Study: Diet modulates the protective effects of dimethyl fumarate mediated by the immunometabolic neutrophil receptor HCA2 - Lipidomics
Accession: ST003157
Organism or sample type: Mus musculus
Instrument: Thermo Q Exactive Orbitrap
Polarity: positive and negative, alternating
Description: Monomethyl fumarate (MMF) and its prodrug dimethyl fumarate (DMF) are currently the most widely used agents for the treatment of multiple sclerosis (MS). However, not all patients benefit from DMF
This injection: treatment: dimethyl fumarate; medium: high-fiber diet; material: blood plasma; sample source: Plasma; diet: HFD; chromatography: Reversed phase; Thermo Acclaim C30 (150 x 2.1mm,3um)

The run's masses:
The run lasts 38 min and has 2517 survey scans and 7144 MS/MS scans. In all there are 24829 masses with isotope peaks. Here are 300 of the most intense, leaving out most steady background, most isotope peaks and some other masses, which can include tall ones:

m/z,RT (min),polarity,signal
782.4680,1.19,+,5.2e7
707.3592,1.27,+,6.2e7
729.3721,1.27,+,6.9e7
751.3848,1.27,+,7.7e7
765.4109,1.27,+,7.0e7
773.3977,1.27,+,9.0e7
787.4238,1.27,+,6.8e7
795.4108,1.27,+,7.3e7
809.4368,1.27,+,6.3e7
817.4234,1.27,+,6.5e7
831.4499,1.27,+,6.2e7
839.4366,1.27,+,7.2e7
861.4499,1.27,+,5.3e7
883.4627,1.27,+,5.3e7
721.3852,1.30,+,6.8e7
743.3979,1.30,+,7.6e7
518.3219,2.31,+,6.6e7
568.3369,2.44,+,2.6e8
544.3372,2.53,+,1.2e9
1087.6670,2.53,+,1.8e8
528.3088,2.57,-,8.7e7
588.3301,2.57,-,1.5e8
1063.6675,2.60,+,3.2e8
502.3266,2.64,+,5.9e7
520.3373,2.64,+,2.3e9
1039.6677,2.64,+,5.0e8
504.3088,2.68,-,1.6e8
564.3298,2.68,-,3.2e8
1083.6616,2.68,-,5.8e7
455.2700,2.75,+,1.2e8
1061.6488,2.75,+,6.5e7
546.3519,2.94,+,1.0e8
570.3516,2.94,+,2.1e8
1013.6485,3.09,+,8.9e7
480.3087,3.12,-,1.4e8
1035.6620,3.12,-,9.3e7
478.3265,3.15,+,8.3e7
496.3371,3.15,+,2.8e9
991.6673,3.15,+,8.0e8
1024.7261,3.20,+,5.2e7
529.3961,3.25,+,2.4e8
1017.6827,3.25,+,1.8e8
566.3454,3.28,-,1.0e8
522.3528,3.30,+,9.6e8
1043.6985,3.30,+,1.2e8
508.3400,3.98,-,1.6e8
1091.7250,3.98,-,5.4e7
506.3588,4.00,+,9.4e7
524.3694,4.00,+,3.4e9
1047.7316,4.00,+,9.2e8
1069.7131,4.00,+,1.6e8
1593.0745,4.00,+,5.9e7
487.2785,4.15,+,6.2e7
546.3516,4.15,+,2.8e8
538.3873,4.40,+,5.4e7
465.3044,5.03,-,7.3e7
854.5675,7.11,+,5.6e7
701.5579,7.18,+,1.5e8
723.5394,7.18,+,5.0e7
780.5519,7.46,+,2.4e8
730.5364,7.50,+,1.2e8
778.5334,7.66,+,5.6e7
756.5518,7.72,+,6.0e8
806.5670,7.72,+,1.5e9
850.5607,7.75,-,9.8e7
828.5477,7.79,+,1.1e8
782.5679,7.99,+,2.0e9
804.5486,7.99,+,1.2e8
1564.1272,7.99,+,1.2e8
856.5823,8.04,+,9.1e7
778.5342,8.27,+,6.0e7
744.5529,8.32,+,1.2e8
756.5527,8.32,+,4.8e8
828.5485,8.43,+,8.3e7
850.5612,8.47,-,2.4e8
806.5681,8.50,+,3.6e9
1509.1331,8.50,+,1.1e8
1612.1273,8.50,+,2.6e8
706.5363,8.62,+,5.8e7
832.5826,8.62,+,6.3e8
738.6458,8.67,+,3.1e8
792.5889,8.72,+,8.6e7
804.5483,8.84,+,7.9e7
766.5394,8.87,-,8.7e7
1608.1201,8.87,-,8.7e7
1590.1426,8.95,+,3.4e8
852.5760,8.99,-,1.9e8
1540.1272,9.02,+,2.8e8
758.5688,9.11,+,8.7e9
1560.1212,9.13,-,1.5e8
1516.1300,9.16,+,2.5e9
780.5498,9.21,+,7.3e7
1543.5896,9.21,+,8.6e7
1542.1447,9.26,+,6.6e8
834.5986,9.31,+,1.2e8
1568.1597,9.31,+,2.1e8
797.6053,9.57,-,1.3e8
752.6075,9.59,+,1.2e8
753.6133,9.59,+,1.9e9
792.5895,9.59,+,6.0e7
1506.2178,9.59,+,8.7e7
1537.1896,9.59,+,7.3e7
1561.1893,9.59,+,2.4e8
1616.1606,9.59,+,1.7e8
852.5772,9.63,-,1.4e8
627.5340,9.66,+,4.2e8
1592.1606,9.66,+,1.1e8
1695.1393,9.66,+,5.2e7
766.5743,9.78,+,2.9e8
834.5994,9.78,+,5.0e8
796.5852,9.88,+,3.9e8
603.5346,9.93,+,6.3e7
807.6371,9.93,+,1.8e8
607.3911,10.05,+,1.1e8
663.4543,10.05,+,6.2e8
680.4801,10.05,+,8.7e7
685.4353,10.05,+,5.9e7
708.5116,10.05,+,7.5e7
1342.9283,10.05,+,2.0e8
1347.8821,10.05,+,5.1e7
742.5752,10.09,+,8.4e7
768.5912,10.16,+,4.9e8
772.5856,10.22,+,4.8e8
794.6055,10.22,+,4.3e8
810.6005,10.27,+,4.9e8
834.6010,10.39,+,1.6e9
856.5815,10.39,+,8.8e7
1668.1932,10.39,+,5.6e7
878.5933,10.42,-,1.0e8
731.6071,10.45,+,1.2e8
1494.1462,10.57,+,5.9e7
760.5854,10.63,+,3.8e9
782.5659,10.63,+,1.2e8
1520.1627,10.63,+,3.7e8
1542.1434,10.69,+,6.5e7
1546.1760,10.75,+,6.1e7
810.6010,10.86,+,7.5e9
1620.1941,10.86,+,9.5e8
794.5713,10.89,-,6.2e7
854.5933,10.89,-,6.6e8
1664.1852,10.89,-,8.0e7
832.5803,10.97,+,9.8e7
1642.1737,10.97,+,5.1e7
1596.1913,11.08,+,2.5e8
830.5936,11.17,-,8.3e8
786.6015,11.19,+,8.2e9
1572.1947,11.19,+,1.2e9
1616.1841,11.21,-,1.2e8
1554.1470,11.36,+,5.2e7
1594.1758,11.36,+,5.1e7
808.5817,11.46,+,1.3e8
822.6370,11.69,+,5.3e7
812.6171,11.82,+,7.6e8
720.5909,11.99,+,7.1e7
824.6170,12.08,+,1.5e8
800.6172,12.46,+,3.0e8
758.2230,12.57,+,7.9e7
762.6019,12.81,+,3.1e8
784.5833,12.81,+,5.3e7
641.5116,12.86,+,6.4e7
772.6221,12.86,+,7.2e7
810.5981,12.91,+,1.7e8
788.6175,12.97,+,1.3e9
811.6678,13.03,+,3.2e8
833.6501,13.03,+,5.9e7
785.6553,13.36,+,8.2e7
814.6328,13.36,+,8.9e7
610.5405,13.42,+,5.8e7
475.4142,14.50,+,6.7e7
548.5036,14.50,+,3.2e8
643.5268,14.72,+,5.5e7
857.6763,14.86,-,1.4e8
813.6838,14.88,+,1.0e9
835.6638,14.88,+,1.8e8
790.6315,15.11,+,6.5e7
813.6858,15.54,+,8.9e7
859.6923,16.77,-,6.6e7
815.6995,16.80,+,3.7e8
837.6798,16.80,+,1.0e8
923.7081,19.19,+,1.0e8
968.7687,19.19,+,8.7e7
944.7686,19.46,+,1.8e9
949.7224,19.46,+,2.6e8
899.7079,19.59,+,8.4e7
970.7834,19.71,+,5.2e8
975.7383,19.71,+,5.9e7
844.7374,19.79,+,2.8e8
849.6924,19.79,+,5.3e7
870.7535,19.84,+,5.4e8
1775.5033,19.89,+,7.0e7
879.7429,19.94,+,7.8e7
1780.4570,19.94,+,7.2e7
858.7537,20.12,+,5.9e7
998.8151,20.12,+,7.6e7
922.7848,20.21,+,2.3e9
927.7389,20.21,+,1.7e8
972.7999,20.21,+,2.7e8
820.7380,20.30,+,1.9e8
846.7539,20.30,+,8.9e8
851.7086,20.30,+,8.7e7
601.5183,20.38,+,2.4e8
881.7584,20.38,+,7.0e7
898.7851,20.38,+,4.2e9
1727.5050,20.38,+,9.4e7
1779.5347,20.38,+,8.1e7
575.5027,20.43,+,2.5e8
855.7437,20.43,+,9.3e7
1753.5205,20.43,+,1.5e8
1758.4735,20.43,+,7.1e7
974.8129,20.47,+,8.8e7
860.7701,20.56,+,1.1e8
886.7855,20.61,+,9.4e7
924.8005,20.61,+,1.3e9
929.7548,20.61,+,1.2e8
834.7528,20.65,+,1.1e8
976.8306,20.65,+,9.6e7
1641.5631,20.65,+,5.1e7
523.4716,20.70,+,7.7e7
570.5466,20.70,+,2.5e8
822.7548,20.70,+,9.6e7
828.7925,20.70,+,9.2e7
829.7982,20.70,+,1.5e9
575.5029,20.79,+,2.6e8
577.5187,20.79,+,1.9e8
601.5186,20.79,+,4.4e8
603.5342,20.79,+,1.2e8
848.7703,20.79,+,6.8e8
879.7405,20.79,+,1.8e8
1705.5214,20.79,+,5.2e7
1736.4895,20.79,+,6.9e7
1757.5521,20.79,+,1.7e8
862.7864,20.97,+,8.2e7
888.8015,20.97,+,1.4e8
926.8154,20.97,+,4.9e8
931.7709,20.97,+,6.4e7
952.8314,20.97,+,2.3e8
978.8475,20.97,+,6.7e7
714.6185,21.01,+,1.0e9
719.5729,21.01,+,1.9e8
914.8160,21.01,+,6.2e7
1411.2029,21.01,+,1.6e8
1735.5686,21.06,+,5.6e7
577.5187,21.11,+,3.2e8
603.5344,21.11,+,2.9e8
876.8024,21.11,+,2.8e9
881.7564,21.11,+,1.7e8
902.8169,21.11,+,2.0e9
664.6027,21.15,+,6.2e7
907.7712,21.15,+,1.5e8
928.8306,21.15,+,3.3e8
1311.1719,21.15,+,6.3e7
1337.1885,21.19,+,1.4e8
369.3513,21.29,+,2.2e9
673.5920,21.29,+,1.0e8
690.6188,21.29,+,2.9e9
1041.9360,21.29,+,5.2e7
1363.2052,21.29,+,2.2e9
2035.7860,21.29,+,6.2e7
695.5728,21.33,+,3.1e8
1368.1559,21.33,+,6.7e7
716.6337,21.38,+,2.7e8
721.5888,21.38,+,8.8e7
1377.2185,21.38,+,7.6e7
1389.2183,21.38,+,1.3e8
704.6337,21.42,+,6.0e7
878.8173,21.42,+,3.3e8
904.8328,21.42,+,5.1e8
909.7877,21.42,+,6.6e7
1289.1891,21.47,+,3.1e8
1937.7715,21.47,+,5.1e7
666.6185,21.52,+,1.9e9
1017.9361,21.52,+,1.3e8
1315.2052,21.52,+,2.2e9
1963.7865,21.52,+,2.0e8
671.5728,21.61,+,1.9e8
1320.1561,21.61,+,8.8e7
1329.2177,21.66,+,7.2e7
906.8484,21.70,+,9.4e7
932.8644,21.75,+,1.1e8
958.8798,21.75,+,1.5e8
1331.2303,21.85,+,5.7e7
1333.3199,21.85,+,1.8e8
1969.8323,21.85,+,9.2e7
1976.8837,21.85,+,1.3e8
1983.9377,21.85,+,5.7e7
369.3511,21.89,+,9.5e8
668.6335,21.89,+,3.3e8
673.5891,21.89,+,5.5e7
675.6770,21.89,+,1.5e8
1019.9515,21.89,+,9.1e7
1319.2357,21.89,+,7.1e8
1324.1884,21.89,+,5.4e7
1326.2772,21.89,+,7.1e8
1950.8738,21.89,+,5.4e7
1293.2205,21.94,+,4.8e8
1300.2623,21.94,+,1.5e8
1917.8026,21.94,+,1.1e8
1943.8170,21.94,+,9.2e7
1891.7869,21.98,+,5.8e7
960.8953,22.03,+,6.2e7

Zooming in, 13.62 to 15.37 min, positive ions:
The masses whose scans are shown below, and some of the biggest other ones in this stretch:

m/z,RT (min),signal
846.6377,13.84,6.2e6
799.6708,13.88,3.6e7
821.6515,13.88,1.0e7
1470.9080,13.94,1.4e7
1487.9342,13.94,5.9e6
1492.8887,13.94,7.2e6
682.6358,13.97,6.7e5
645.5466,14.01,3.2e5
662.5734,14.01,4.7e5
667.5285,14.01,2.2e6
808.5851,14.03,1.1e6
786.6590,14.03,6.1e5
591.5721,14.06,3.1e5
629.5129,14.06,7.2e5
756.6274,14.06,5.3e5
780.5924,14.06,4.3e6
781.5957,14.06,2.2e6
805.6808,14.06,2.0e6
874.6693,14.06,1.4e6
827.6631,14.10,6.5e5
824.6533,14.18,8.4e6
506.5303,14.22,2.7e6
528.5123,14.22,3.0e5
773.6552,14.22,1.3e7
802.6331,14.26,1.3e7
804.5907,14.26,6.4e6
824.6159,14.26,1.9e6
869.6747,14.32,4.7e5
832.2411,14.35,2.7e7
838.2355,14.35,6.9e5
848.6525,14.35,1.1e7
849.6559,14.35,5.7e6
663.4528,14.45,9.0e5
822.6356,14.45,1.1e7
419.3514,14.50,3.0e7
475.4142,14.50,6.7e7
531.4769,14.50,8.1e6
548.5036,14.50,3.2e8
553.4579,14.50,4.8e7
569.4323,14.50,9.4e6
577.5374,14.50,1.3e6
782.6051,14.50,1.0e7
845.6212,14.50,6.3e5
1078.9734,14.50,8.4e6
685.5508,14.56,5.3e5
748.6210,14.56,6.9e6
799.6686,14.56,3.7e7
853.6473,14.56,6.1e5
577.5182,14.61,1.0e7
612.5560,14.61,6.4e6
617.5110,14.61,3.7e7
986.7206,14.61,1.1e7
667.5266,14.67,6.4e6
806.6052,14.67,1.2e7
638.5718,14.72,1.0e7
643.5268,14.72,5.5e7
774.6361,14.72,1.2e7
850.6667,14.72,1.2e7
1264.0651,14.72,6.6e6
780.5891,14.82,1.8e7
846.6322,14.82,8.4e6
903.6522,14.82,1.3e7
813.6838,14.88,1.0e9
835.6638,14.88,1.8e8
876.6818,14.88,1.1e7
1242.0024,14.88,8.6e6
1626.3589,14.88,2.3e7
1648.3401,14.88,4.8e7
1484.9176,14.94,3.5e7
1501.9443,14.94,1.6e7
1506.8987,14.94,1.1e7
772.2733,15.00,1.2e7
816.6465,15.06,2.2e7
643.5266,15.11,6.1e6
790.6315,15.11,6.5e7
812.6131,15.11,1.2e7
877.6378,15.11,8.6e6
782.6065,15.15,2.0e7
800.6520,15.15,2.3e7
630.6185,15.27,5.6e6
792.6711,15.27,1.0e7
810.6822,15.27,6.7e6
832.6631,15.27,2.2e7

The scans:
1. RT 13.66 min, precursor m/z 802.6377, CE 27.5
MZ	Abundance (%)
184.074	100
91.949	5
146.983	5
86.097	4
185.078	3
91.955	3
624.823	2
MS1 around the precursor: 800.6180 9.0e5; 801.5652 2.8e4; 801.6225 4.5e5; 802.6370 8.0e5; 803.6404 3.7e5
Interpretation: Ion C45H89NO8P+, likely [M+H]+ of C45H88NO8P; structure open. Likely class: Glycerophospholipids. This scan alone may not settle the call.
Peak assignments: 184.074 = C5H15NO4P+

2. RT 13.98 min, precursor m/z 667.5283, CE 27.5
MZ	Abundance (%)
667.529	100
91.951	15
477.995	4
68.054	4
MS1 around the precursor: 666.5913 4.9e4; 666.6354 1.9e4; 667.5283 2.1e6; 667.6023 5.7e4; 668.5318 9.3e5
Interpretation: Ion formula probably C41H72NaO5+. This ion alone may not settle the call.

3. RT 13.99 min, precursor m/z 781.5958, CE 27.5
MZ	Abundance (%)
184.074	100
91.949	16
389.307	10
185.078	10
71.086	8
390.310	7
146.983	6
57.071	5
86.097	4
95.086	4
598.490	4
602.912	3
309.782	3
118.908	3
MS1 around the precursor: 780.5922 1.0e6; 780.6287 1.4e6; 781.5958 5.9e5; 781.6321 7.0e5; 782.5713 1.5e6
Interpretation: Ion formula probably C45H83NO7P+. Likely class: Glycerophospholipids. The selected precursor is its M+1 isotope peak. The spectrum may be mixed.

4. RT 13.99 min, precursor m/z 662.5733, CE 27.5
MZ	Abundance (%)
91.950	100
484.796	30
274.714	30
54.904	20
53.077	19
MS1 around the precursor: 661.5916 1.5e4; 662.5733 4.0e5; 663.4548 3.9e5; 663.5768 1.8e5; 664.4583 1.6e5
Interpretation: Comes out with scan 2, and together they fit one molecule, C41H72O5, as [M+Na]+ there and [M+NH4]+ here. Going by this scan only: Reads as inorganic or metal-containing ion.

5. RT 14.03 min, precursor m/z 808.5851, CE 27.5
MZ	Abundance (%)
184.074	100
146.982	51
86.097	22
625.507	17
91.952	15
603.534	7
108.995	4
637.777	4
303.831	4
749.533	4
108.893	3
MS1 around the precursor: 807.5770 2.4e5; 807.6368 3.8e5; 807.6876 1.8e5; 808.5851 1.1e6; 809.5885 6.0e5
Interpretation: Ion formula probably C44H84NNaO8P+. Likely class: Glycerophospholipids. This scan alone may not settle the call.
Peak assignments: 86.097 = C5H12N+; 146.982 = C2H5NaO4P+

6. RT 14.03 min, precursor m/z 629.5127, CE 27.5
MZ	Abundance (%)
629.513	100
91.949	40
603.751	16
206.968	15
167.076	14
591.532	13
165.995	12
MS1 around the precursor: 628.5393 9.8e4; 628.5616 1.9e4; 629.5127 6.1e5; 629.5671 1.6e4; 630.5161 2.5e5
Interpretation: Reads as inorganic or metal-containing ion.

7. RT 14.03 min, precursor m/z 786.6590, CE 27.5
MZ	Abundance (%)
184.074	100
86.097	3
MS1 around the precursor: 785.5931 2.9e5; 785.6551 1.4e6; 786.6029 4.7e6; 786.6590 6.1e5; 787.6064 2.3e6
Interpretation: Likely the lipid SM 40:2;O2 (C45H89N2O6P, [M+H]+). The selected precursor is its M+1 isotope peak. The spectrum may be mixed.

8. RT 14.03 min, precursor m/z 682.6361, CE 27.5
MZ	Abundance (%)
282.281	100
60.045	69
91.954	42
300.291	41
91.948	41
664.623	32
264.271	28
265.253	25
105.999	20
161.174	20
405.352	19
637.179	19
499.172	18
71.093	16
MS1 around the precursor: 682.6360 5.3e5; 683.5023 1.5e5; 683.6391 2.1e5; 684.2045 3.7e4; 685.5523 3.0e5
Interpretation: Ion C42H84NO5+, likely [M+H]+ of C42H83NO5; structure open. This scan alone may not settle the call.
Peak assignments: 60.045 = C2H6NO+; 264.271 = C18H34N+; 265.253 = C18H33O+; 282.281 = C18H36NO+; 300.291 = C18H38NO2+; 664.623 = C42H82NO4+ (H2O lost)

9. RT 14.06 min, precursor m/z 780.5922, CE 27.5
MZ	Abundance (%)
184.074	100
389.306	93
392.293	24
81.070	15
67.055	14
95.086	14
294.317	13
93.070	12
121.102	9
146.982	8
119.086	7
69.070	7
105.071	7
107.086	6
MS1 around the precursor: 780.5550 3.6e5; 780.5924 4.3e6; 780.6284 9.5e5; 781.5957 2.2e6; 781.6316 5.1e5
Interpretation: Ion C45H83NO7P+, likely [M+H]+ of C45H82NO7P; structure open. Likely class: Glycerophospholipids.
Peak assignments: 67.055 = C5H7+; 69.070 = C5H9+; 81.070 = C6H9+; 93.070 = C7H9+; 95.086 = C7H11+; 105.071 = C8H9+; 107.086 = C8H11+; 119.086 = C9H11+; 121.102 = C9H13+; 184.074 = C5H15NO4P+; 294.317 = C20H40N+; 389.306 = C25H41O3+

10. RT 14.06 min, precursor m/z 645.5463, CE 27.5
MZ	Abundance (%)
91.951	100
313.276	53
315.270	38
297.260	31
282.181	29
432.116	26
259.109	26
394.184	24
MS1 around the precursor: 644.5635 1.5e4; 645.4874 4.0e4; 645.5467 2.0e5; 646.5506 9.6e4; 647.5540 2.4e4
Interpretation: Comes out with scan 2, and the two masses fit one molecule, C41H72O5, as [M+Na]+ there and [M+H]+ here. So this ion is probably C41H73O5+.

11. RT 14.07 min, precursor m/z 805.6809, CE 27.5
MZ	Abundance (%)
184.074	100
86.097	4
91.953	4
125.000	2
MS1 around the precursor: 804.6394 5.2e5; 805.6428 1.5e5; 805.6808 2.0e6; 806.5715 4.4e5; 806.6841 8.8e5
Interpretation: Ion formula probably C45H94N2O7P+.
Peak assignments: 184.074 = C5H15NO4P+

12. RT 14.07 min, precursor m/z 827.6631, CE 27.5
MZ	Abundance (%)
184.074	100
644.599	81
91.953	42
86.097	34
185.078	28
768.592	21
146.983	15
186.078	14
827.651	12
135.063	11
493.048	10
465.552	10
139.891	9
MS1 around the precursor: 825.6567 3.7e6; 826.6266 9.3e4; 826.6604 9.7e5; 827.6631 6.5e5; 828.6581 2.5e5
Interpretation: Ion formula probably C45H93N2NaO7P+. This ion alone may not settle the call.
Peak assignments: 86.097 = C5H12N+; 146.983 = C2H5NaO4P+; 768.592 = C42H84NNaO7P+ (C3H9N lost)

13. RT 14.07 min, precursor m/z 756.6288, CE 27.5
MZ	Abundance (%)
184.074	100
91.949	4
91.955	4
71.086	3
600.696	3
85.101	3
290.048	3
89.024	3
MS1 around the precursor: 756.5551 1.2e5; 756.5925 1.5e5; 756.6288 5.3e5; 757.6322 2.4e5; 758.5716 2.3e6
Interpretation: Ion formula probably C44H87NO6P+. Likely class: Glycerophospholipids.
Peak assignments: 184.074 = C5H15NO4P+

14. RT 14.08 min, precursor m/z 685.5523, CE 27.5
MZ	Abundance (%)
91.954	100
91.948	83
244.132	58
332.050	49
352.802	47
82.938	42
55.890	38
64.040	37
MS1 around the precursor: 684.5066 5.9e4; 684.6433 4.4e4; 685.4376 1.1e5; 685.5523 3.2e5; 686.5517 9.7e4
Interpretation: Reads as inorganic or metal-containing ion.

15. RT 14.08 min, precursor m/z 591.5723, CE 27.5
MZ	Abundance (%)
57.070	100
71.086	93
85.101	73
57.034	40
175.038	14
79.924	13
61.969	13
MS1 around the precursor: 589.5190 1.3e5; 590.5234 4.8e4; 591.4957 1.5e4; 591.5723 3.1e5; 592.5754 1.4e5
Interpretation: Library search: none. Tentative formulas, best first: C39H75O3+, score 0.53. Under C39H75O3+: fragment formulas: 85.101 C6H13+, 71.086 C5H11+, 57.070 C4H9+, 57.034 C3H5O+.

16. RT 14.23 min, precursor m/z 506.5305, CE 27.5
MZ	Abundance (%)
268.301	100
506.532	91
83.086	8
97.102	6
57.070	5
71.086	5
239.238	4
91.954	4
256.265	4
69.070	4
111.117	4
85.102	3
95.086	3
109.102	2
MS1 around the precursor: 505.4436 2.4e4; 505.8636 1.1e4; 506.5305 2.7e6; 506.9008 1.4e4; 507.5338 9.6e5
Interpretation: Tentatively N-[(Z)-octadec-9-enyl]hexadecanamide, CCCCCCCCC=CCCCCCCCCNC(=O)CCCCCCCCCCCCCCC or a related isomer (C34H67NO, [M+H]+).
Peak assignments: 57.070 = C4H9+; 71.086 = C5H11+; 83.086 = C6H11+; 97.102 = C7H13+; 239.238 = C16H31O+; 268.301 = C18H38N+; 506.532 = C34H68NO+ (precursor)

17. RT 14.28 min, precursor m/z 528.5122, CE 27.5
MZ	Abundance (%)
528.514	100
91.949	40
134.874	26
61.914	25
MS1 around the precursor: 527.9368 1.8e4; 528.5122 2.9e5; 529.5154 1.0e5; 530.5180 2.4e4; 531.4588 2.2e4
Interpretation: Appears at about the same time as scan 16, and together they fit one molecule, C34H67NO, as [M+H]+ there and [M+Na]+ here. So this ion is probably C34H67NNaO+.

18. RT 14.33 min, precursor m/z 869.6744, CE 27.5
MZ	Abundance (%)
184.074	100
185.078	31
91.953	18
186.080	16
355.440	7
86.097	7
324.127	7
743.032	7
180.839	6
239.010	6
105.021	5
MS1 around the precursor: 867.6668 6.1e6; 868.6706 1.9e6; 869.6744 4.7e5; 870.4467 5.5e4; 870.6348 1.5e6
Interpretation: Ion formula probably C49H94N2O8P+. This ion alone may not settle the call.
Peak assignments: 86.097 = C5H12N+; 184.074 = C5H15NO4P+

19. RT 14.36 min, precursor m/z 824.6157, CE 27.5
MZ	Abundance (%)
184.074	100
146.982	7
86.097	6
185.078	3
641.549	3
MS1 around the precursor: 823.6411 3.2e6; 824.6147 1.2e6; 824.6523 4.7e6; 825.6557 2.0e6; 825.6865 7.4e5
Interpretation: This mass peaks at the same time as that of scan 1, and together they fit one molecule, C45H88NO8P, as [M+H]+ there and [M+Na]+ here. Without that clue: Ion C47H87NO8P+, likely [M+H]+ of C47H86NO8P; structure open. Likely class: Glycerophospholipids. This scan alone may not settle the call. The spectrum may be mixed.
Peak assignments: 86.097 = C5H12N+; 184.074 = C5H15NO4P+

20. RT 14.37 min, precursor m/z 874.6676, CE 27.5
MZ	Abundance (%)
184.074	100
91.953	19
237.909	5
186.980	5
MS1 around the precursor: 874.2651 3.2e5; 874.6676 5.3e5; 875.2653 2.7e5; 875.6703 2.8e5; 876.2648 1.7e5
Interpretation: Ion C52H93NO7P+, likely [M+H]+ of C52H92NO7P; structure open. Likely class: Glycerophospholipids.
Peak assignments: 184.074 = C5H15NO4P+; 186.980 = C6H4O5P+

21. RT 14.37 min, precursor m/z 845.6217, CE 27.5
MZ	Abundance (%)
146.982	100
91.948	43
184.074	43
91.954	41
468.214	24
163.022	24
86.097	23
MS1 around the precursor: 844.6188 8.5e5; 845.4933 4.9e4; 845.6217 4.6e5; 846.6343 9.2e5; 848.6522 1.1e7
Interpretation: Likely the lipid PC O-40:5 (C48H88NO7P, [M+Na]+). The selected precursor is its M+1 isotope peak.

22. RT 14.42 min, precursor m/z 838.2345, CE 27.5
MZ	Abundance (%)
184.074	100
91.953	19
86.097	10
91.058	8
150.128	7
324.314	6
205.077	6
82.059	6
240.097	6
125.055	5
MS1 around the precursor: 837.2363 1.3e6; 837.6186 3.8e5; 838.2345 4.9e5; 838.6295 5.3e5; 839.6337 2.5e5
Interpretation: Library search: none. No formula scored well. Small ions: 150.128 C10H16N+, 86.097 C5H12N+. The spectrum may be mixed.

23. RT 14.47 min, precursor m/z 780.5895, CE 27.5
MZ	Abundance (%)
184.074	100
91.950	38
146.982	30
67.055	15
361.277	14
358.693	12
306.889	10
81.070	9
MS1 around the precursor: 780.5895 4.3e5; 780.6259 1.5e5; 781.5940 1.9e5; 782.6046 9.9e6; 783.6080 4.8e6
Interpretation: Ion C45H83NO7P+, likely [M+H]+ of C45H82NO7P; structure open. Likely class: Glycerophospholipids.
Peak assignments: 67.055 = C5H7+; 81.070 = C6H9+; 184.074 = C5H15NO4P+; 361.277 = C23H37O3+

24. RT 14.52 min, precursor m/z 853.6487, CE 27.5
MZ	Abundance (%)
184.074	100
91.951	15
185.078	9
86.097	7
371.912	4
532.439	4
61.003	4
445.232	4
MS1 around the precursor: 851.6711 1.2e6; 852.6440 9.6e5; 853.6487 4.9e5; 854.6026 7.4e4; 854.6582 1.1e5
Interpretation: Ion formula probably C49H91NO8P+.

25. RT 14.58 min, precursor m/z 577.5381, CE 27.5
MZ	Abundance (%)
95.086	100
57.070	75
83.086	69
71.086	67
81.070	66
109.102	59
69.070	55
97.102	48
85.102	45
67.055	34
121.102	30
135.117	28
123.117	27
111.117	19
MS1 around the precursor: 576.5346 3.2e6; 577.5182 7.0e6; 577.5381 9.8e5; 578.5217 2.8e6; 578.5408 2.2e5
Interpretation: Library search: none. Tentative formulas, best first: C41H69O+, score 0.34. Small ions: 135.117 C10H15+, 123.117 C9H15+, 121.102 C9H13+, 111.117 C8H15+, 109.102 C8H13+, 97.102 C7H13+, 95.086 C7H11+, 85.102 C6H13+, 83.086 C6H11+, 81.070 C6H9+, 71.086 C5H11+, 69.070 C5H9+, 67.055 C5H7+, 57.070 C4H9+. The spectrum may be mixed.

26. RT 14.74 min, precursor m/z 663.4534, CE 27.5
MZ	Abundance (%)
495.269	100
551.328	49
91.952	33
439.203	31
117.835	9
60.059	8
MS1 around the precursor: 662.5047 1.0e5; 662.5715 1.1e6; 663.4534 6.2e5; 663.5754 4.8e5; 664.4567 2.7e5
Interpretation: Likely Tris(2,4-di-tert-butylphenyl)phosphate, CC(C)(C)c1ccc(OP(=O)(Oc2ccc(C(C)(C)C)cc2C(C)(C)C)Oc2ccc(C(C)(C)C)cc2C(C)(C)C)c(C(C)(C)C)c1 or a close isomer (C42H63O4P, [M+H]+). Likely class: Organic phosphoric acids and derivatives.
Ranked candidates for C42H63O4P [M+H]+: Tris(2,4-di-tert-butylphenyl)phosphate, CC(C)(C)c1ccc(OP(=O)(Oc2ccc(C(C)(C)C)cc2C(C)(C)C)Oc2ccc(C(C)(C)C)cc2C(C)(C)C)c(C(C)(C)C)c1, p=0.47; tris(3,5-ditert-butylphenyl) phosphate, CC(C)(C)c1cc(OP(=O)(Oc2cc(C(C)(C)C)cc(C(C)(C)C)c2)Oc2cc(C(C)(C)C)cc(C(C)(C)C)c2)cc(C(C)(C)C)c1, p=0.04; other, p=0.49
Peak assignments: 439.203 = C26H32O4P+; 495.269 = C30H40O4P+; 551.328 = C34H48O4P+

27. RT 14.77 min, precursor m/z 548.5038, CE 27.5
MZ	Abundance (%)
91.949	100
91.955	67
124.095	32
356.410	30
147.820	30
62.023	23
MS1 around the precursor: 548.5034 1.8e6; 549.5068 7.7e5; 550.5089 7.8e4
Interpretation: The ion is C35H66NO3+. This scan alone may not settle the call. Much of the strong signal is not assigned to this ion.

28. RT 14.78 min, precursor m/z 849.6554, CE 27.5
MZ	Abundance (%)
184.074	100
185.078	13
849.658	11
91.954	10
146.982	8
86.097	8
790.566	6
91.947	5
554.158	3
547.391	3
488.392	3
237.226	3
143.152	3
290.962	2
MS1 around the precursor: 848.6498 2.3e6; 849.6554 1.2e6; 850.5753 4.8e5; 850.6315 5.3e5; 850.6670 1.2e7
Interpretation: Likely the lipid PC O-42:6 (C50H90NO7P, [M+H]+). The selected precursor is its M+1 isotope peak.

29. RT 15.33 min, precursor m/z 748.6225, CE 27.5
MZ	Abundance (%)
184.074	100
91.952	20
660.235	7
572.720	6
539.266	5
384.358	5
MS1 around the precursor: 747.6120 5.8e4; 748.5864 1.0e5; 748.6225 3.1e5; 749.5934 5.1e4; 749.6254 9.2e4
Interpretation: Level 3: PC O-34:0 | C42H86NO7P | [M+H]+. Sum composition; the individual chains are not resolved.
Peak assignments: 184.074 = C5H15NO4P+

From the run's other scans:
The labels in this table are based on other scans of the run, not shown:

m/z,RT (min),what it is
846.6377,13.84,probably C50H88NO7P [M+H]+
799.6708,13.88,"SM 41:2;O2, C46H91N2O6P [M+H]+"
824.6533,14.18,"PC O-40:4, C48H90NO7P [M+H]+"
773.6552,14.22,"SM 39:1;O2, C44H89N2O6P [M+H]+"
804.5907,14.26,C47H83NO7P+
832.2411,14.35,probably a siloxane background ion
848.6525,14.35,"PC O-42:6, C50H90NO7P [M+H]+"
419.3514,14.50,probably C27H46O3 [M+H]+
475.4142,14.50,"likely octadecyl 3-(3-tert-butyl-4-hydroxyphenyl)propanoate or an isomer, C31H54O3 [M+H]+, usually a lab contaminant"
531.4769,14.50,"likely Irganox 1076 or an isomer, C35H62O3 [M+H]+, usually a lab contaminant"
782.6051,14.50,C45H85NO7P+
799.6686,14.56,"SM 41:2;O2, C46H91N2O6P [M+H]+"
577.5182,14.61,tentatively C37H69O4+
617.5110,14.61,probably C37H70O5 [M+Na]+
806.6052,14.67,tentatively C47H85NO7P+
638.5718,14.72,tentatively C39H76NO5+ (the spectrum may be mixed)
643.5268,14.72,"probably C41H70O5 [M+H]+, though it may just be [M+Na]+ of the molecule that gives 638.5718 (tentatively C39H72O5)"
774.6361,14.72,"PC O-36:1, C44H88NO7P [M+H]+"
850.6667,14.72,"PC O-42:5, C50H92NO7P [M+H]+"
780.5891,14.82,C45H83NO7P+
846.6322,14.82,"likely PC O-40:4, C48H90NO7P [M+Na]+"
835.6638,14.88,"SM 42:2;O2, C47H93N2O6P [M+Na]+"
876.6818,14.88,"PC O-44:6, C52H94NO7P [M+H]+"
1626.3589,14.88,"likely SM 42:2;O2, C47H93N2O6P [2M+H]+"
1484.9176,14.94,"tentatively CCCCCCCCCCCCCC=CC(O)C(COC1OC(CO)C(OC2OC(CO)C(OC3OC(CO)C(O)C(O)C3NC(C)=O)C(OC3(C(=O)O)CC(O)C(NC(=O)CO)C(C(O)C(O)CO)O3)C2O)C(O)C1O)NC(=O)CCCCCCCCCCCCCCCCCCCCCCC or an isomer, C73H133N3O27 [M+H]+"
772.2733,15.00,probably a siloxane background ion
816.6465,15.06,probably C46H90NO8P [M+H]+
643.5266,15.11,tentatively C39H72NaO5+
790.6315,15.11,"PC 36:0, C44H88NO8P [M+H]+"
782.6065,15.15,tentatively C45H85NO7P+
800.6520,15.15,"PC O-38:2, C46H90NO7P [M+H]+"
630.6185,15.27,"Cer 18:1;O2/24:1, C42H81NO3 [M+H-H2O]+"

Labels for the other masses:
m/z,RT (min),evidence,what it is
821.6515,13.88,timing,probably [M+Na]+ of the molecule that gives 799.6708 (SM 41:2;O2)
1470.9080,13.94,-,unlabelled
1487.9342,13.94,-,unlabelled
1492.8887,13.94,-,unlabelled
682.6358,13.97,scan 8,probably C42H83NO5 [M+H]+
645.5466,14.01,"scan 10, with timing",probably [M+H]+ of the molecule that gives 667.5285 (tentatively C41H72O5)
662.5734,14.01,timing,probably [M+NH4]+ of the molecule that gives 667.5285 (tentatively C41H72O5)
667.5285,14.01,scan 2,"tentatively C41H72NaO5+, which with 645.5466 and 662.5734 fits [M+Na]+ of C41H72O5"
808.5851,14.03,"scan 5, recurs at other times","tentatively C44H84NNaO8P+ (perhaps background, or a peak's tail)"
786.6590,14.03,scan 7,perhaps an isotope peak of C45H90N2O6P+
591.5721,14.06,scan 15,unlabelled
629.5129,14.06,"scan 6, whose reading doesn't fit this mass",unlabelled
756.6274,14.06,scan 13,tentatively C44H87NO6P+
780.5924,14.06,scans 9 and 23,probably C45H82NO7P [M+H]+
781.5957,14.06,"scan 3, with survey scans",probably an isotope peak of 780.5924
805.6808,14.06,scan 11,tentatively C45H94N2O7P+
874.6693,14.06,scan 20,probably C52H92NO7P [M+H]+
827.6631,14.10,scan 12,tentatively C45H93N2NaO7P+
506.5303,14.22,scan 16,"tentatively N-[(Z)-octadec-9-enyl]hexadecanamide or an isomer, C34H67NO [M+H]+"
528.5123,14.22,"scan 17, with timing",probably [M+Na]+ of the molecule that gives 506.5303 (tentatively N-[(Z)-octadec-9-enyl]hexadecanamide or an isomer)
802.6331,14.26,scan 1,probably C45H88NO8P [M+H]+
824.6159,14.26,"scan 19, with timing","probably C47H86NO8P [M+H]+ (the spectrum may be mixed), though it may just be [M+Na]+ of the molecule that gives 802.6331 (C45H88NO8P)"
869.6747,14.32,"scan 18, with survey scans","probably an isotope peak of 866.6630, and not the ion that its scan alone suggests"
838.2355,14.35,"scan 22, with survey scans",probably an isotope peak of 836.2378
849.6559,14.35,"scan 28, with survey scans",probably an isotope peak of 848.6525
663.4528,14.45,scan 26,"likely Tris(2,4-di-tert-butylphenyl)phosphate or an isomer, C42H63O4P [M+H]+, usually a lab contaminant"
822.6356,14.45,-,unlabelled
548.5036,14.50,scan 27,"probably C35H66NO3+ (the spectrum may be mixed), which with 1078.9734 fits [M+NH4]+ of C35H62O3"
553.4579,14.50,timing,"probably [M+Na]+ of the molecule that gives 531.4769 (likely Irganox 1076 or an isomer), usually a lab contaminant"
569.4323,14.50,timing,"probably [M+K]+ of the molecule that gives 531.4769 (likely Irganox 1076 or an isomer), usually a lab contaminant"
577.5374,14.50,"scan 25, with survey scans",probably an isotope peak of 576.5344
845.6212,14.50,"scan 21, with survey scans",probably an isotope peak of 844.6182
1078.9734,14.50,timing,probably [2M+NH4]+ of the molecule that gives 548.5036 (C35H62O3)
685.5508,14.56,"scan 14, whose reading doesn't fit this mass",unlabelled
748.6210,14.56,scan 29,"PC O-34:0, C42H86NO7P [M+H]+"
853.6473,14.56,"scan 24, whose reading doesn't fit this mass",unlabelled
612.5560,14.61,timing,probably [M+NH4]+ of the molecule that gives 617.5110 (C37H70O5)
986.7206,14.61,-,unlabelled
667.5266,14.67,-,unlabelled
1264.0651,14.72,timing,probably [2M+Na]+ of the molecule that gives 638.5718 (tentatively C39H72O5)
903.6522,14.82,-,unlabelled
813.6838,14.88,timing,probably [M+H]+ of the molecule that gives 835.6638 (SM 42:2;O2)
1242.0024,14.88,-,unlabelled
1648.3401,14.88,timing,probably [2M+Na]+ of the molecule that gives 835.6638 (SM 42:2;O2)
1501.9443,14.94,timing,probably [M+NH4]+ of the molecule that gives 1484.9176 (C73H133N3O27)
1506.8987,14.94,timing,probably [M+Na]+ of the molecule that gives 1484.9176 (C73H133N3O27)
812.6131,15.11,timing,probably [M+Na]+ of the molecule that gives 790.6315 (PC 36:0)
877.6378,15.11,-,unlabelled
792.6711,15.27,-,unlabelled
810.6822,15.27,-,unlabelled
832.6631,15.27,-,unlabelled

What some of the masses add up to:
- At 13.88 min, 2 masses probably come from one molecule, SM 41:2;O2 (C46H91N2O6P): 799.6708 [M+H]+ and 821.6515 [M+Na]+.
- At 14.01 min, 3 masses probably come from one molecule, C41H72O5: 667.5285 [M+Na]+, 645.5466 [M+H]+ and 662.5734 [M+NH4]+.
- At 14.22 min, 2 masses probably come from one molecule, tentatively N-[(Z)-octadec-9-enyl]hexadecanamide or an isomer (C34H67NO): 506.5303 [M+H]+ and 528.5123 [M+Na]+.
- At 14.50 min, 3 masses probably come from one molecule, likely Irganox 1076 or an isomer (C35H62O3), usually a lab contaminant: 531.4769 [M+H]+, 553.4579 [M+Na]+ and 569.4323 [M+K]+.
- At 14.50 min, 2 masses probably come from one molecule, C35H62O3: 548.5036 [M+NH4]+ and 1078.9734 [2M+NH4]+.
- At 14.61 min, 2 masses probably come from one molecule, C37H70O5: 617.5110 [M+Na]+ and 612.5560 [M+NH4]+.
- At 14.72 min, 2 masses probably come from one molecule, C39H72O5: 638.5718 [M+NH4]+ and 1264.0651 [2M+Na]+.
- At 14.88 min, 3 masses probably come from one molecule, SM 42:2;O2 (C47H93N2O6P): 835.6638 [M+Na]+, 813.6838 [M+H]+ and 1648.3401 [2M+Na]+.
- At 14.94 min, 3 masses probably come from one molecule, tentatively CCCCCCCCCCCCCC=CC(O)C(COC1OC(CO)C(OC2OC(CO)C(OC3OC(CO)C(O)C(O)C3NC(C)=O)C(OC3(C(=O)O)CC(O)C(NC(=O)CO)C(C(O)C(O)CO)O3)C2O)C(O)C1O)NC(=O)CCCCCCCCCCCCCCCCCCCCCCC or an isomer (C73H133N3O27): 1484.9176 [M+H]+, 1506.8987 [M+Na]+ and 1501.9443 [M+NH4]+.
- At 15.11 min, 2 masses probably come from one molecule, PC 36:0 (C44H88NO8P): 790.6315 [M+H]+ and 812.6131 [M+Na]+.